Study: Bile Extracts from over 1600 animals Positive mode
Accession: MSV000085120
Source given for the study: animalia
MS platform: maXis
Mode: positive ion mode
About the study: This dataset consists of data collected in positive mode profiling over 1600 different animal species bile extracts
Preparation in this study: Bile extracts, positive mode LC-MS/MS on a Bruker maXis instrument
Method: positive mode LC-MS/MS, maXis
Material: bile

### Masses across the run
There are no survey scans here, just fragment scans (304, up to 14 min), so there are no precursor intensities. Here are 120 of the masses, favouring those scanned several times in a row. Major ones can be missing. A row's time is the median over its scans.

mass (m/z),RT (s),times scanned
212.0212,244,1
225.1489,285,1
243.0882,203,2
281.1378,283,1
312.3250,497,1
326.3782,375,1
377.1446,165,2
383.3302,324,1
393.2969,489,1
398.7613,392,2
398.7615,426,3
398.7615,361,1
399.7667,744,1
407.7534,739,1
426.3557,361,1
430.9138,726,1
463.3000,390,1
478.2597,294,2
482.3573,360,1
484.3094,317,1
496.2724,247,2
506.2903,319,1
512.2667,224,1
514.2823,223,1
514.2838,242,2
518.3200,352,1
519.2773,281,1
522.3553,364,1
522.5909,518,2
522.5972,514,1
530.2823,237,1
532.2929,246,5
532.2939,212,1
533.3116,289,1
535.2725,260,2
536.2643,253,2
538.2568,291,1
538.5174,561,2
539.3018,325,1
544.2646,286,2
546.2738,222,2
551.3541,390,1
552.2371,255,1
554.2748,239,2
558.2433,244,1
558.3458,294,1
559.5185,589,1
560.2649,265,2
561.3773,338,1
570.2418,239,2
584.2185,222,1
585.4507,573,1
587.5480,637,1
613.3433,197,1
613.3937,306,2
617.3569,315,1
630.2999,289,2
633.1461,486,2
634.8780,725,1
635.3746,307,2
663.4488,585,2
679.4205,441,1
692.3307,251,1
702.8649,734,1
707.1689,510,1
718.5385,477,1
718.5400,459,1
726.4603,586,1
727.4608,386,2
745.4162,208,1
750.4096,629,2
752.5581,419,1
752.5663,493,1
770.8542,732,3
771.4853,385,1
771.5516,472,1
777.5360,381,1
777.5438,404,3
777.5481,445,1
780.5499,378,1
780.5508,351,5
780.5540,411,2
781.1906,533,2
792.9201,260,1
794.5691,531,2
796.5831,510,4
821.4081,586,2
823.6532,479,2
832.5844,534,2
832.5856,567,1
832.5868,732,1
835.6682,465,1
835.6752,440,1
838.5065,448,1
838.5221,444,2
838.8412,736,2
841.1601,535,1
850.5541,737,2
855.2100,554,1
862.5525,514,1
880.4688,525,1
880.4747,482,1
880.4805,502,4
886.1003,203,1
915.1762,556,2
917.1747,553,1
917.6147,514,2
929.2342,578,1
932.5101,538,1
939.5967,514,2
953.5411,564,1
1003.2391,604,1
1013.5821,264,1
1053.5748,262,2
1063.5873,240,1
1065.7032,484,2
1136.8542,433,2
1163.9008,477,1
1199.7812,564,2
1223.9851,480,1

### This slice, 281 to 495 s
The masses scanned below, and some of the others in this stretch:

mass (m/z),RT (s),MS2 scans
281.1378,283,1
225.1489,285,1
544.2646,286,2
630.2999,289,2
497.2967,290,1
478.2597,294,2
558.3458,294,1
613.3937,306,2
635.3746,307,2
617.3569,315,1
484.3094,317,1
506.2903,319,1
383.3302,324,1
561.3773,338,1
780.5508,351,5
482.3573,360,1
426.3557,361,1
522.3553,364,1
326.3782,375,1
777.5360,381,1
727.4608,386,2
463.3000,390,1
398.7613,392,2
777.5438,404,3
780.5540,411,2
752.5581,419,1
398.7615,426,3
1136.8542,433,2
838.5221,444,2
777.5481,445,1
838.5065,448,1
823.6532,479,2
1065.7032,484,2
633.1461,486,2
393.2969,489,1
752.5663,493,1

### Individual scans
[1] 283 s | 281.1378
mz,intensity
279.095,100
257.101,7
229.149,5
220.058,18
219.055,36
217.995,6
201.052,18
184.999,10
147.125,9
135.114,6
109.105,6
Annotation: Ion formula probably C15H21O5+. This scan alone may not settle the call. Some main peaks are unassigned, so the spectrum may be mixed.

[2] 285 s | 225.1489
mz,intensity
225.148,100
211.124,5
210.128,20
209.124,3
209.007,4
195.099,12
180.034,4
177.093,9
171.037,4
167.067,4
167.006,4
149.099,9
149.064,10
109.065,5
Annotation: Ion formula probably C13H21O3+. This scan alone may not settle the call.

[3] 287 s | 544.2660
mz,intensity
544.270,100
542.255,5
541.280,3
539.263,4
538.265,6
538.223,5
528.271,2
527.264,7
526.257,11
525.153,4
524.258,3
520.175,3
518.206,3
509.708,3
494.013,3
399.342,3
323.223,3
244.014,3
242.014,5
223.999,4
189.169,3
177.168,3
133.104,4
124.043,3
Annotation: Losses from the precursor: H2O to 526.257, HF to 524.258. Formula: undetermined. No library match.

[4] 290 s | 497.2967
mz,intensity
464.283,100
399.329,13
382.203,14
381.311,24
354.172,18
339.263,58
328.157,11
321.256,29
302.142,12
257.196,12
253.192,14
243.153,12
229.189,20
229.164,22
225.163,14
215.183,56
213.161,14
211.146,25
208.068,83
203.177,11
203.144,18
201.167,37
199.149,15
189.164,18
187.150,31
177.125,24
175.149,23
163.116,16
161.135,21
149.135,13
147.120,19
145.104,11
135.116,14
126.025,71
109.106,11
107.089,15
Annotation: Ion formula C27H45O6S+; adduct and structure open. This scan alone may not settle the call. Some main peaks are unassigned, so the spectrum may be mixed.

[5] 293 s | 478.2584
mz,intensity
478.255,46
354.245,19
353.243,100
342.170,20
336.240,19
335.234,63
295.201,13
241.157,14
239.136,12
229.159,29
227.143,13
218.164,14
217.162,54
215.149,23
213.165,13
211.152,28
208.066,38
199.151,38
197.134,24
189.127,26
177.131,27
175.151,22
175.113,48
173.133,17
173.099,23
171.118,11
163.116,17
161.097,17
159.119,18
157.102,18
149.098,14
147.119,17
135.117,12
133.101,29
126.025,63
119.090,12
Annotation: Ion C26H40NO5S+, likely [M+H]+ of C26H39NO5S; structure open. Estimated probability 0.89.
Annotated peaks:
- 353.243 C24H33O2+ loss of C2H7NO3S
- 335.234 C24H31O+
- 241.157 C17H21O+
- 227.143 C16H19O+
- 217.162 C12H25OS+
- 211.152 C13H23S+
- 199.151 C12H23S+
- 189.127 C13H17O+
- 177.131 C9H21OS+
- 175.151 C10H23S+
- 173.133 C13H17+
- 173.099 C9H17OS+
- 171.118 C13H15+
- 163.116 C8H19OS+
- 159.119 C9H19S+
- 157.102 C12H13+
- 149.098 C7H17OS+
- 147.119 C8H19S+
- 135.117 C10H15+
- 133.101 C10H13+
- 119.090 C6H15S+
Ranked candidates:
- CC(CCC(=O)NCCS(=O)(=O)O)C1CCC2C3C=CC4=CC(=O)CCC4(C)C3CCC12C as [M+H]+ (in silico), p=0.17
- CC(CCC(=O)NCCS(=O)(=O)O)C1CCC2C3C(O)CC4=CC(=O)CCC4(C)C3CCC12C as [M+H-H2O]+, p=0.06
- other, p=0.77

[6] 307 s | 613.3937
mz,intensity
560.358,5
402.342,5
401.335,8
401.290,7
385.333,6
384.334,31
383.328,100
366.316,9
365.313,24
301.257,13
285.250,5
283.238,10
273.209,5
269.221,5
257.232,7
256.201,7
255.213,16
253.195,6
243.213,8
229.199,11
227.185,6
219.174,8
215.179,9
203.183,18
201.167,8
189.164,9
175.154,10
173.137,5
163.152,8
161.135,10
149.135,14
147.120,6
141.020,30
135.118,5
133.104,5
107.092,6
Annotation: Ion formula C33H57O10+; adduct and structure open. This scan alone may not settle the call.

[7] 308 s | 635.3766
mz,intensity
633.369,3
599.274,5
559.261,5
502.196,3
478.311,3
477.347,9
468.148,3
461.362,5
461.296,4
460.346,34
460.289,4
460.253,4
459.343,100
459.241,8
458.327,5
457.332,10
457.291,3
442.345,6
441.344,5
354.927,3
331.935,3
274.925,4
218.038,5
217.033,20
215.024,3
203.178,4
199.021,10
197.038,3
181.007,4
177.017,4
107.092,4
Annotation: Ion C33H56NaO10+, likely [M+Na]+ of C33H56O10; structure open. Estimated probability 0.87.
Annotated peaks:
- 459.343 C27H48NaO4+ loss of C6H8O6
Ranked candidates for C33H56O10 [M+Na]+:
- cholestane-3,7,12,25-tetrol-3-glucuronide, CC(CCCC(C)(C)O)C1CCC2C3C(O)CC4CC(OC5OC(C(=O)O)C(O)C(O)C5O)CCC4(C)C3CC(O)C12C, p=0.16
- CC(C)CC(CC(C)C1CCC2C3C(O)CC4CC(O)CCC4(C)C3CC(O)C12C)OC1OC(C(=O)O)C(O)C(O)C1O, p=0.03
- other, p=0.81

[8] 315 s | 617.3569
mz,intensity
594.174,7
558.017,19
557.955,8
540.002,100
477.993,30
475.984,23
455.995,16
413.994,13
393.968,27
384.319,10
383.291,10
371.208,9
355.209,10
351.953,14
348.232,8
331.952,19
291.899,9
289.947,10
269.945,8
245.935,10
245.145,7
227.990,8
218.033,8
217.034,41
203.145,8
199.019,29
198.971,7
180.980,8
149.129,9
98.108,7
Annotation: Ion formula C35H50N2NaO6+; adduct and structure open. This ion alone may not settle the call. Some main peaks are unassigned, so the spectrum may be mixed.

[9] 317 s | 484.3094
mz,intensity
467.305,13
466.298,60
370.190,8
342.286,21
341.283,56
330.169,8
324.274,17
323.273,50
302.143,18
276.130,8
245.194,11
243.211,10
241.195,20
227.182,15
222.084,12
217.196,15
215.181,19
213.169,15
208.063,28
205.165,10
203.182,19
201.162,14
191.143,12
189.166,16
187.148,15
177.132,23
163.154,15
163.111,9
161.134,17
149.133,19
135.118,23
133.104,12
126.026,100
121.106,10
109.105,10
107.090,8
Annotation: Tentatively Taurolithocholic acid, CC(CCC(=O)NCCS(=O)(=O)O)C1CCC2C3CCC4CC(O)CCC4(C)C3CCC12C (C26H45NO5S, [M+H]+). Estimated probability 0.57. Class: Steroids and steroid derivatives.
Annotated peaks:
- 466.298 C26H44NO4S+ loss of H2O
- 330.169 C16H28NO4S+ loss of C10H18O
- 302.143 C14H24NO4S+ loss of C12H22O
- 245.194 C14H29OS+
- 213.169 C13H25S+
- 208.063 C7H14NO4S+
- 203.182 C12H27S+
- 201.162 C15H21+
- 191.143 C13H19O+
- 189.166 C11H25S+
- 187.148 C14H19+
- 177.132 C9H21OS+
- 163.111 C11H15O+
- 161.134 C9H21S+
- 149.133 C11H17+
- 135.118 C10H15+
- 133.104 C7H17S+
Ranked candidates for C26H45NO5S [M+H]+:
- Taurolithocholic acid, CC(CCC(=O)NCCS(=O)(=O)O)C1CCC2C3CCC4CC(O)CCC4(C)C3CCC12C, p=0.57
- CC(CCC(=O)NCCS(=O)(=O)O)C1CCC2C3CCC4CC(O)CCC4(C)C3CC(C)C12, p=0.04
- other, p=0.39

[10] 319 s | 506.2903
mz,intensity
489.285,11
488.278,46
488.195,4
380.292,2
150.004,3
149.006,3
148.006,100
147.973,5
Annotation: Elutes with scan 9, and the two masses fit one molecule, C26H45NO5S, as [M+H]+ there and [M+Na]+ here. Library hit: Taurolithocholic acid; C26H45NO5S; [M+Na]+; CC(CCC(=O)NCCS(=O)(=O)O)C1CCC2C3CCC4CC(O)CCC4(C)C3CCC12C. The isomer CC(CCC(=O)NCCS(=O)(=O)O)C1CCC2C3CCC4CCCCC4(C)C3CC(O)C12C fits about as well. Class: Steroids and steroid derivatives.
Annotated peaks:
- 488.278 C26H43NNaO4S+ loss of H2O
- 148.006 C4H6NO3S+

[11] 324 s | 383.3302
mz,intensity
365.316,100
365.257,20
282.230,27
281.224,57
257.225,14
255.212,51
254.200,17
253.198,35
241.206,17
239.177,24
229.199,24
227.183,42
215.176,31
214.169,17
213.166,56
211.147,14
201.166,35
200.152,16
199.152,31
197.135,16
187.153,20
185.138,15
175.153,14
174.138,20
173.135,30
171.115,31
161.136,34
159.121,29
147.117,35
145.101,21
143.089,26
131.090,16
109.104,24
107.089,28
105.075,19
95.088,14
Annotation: Ion formula C27H43O+; adduct and structure open. This scan alone may not settle the call. Some main peaks are unassigned, so the spectrum may be mixed.

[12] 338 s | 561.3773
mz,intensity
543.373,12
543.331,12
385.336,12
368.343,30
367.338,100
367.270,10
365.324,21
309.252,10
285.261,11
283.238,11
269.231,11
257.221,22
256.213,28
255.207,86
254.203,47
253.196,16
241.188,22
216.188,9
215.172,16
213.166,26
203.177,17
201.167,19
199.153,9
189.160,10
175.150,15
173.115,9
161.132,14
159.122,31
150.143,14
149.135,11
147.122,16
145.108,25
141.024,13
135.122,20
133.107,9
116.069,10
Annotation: Ion formula probably C33H53O7+. This scan alone may not settle the call. Some main peaks are unassigned, so the spectrum may be mixed.

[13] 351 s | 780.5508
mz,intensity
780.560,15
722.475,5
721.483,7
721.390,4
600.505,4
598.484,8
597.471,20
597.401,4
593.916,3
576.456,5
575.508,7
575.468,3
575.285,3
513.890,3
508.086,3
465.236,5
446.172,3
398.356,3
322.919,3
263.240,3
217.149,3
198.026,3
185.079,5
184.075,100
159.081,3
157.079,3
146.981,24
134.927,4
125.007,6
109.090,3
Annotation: Ion formula probably C42H80NNaO8P+. Estimated probability 0.62. Class: Glycerophospholipids.
Annotated peaks:
- 722.475 C38H70NNaO8P+ loss of C4H10
- 721.483 C39H71NaO8P+ loss of C3H9N
- 465.236 C23H39NaO6P+
- 146.981 C2H5NaO4P+

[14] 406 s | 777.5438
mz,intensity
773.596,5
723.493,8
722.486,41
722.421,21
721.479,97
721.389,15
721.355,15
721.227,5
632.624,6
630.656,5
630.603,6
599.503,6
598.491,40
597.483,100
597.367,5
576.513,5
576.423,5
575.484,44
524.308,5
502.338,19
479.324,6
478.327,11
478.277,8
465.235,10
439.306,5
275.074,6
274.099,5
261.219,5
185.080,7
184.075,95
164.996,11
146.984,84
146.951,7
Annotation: Losses from the precursor: C4H8 to 721.479, C6H12O6 to 597.483. Formula: undetermined. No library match.

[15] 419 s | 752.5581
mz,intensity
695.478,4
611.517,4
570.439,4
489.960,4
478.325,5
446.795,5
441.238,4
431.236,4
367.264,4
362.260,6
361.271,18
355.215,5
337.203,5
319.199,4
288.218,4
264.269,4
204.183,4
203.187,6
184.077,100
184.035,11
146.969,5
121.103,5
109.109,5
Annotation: Ion formula probably C43H79NO7P+.
Annotated peaks:
- 478.325 C24H49NO6P+
- 361.271 C23H37O3+
- 264.269 C18H34N+
- 184.077 C12H10NO+
- 184.035 C4H11NO5P+

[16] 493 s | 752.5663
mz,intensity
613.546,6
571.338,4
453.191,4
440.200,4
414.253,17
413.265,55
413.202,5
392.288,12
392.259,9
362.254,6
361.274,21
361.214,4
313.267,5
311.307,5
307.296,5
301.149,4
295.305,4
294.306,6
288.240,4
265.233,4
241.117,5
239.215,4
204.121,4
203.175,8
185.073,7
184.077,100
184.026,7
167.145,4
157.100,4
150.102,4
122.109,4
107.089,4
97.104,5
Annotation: Ion formula probably C43H79NO7P+.
Annotated peaks:
- 392.288 C20H43NO4P+
- 361.274 C23H37O3+
- 307.296 C21H39O+
- 184.077 C12H10NO+

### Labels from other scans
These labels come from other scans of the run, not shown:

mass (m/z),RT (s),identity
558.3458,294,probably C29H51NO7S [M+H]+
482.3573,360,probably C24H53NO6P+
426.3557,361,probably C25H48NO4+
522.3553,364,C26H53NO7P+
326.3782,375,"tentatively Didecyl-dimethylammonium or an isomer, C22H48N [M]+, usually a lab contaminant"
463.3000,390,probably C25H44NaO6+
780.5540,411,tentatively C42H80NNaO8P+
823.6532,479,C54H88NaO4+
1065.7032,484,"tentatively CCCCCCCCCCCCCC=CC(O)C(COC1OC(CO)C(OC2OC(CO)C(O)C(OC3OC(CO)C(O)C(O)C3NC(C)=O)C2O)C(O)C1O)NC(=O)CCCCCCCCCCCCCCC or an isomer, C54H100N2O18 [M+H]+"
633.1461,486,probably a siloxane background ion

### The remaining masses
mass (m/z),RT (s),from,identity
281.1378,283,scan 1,tentatively C15H21O5+ (the spectrum may be mixed)
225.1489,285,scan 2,tentatively C13H21O3+
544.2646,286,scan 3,unknown
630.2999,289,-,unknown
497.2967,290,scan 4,probably C27H45O6S+ (the spectrum may be mixed)
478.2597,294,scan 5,probably C26H39NO5S [M+H]+
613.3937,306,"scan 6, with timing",probably [M+H]+ of the molecule that gives 635.3746 (C33H56O10)
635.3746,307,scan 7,probably C33H56O10 [M+Na]+
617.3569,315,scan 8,probably C35H50N2NaO6+ (the spectrum may be mixed)
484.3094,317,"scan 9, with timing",probably [M+H]+ of the molecule that gives 506.2903 (putatively Taurolithocholic acid or an isomer)
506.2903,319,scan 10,"putatively Taurolithocholic acid or an isomer, C26H45NO5S [M+Na]+"
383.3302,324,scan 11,probably C27H43O+ (the spectrum may be mixed)
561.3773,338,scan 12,tentatively C33H53O7+ (the spectrum may be mixed)
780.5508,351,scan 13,tentatively C42H80NNaO8P+
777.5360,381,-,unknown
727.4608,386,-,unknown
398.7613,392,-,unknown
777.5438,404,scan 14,unknown
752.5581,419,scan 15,tentatively C43H79NO7P+
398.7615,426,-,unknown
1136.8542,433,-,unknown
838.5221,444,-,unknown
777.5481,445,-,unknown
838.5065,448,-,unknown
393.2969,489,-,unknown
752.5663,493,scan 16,tentatively C43H79NO7P+

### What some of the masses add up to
- At 307 s, 2 masses probably come from one molecule, C33H56O10: 635.3746 [M+Na]+ and 613.3937 [M+H]+.
- At 319 s, 2 masses probably come from one molecule, putatively Taurolithocholic acid or an isomer (C26H45NO5S): 506.2903 [M+Na]+ and 484.3094 [M+H]+.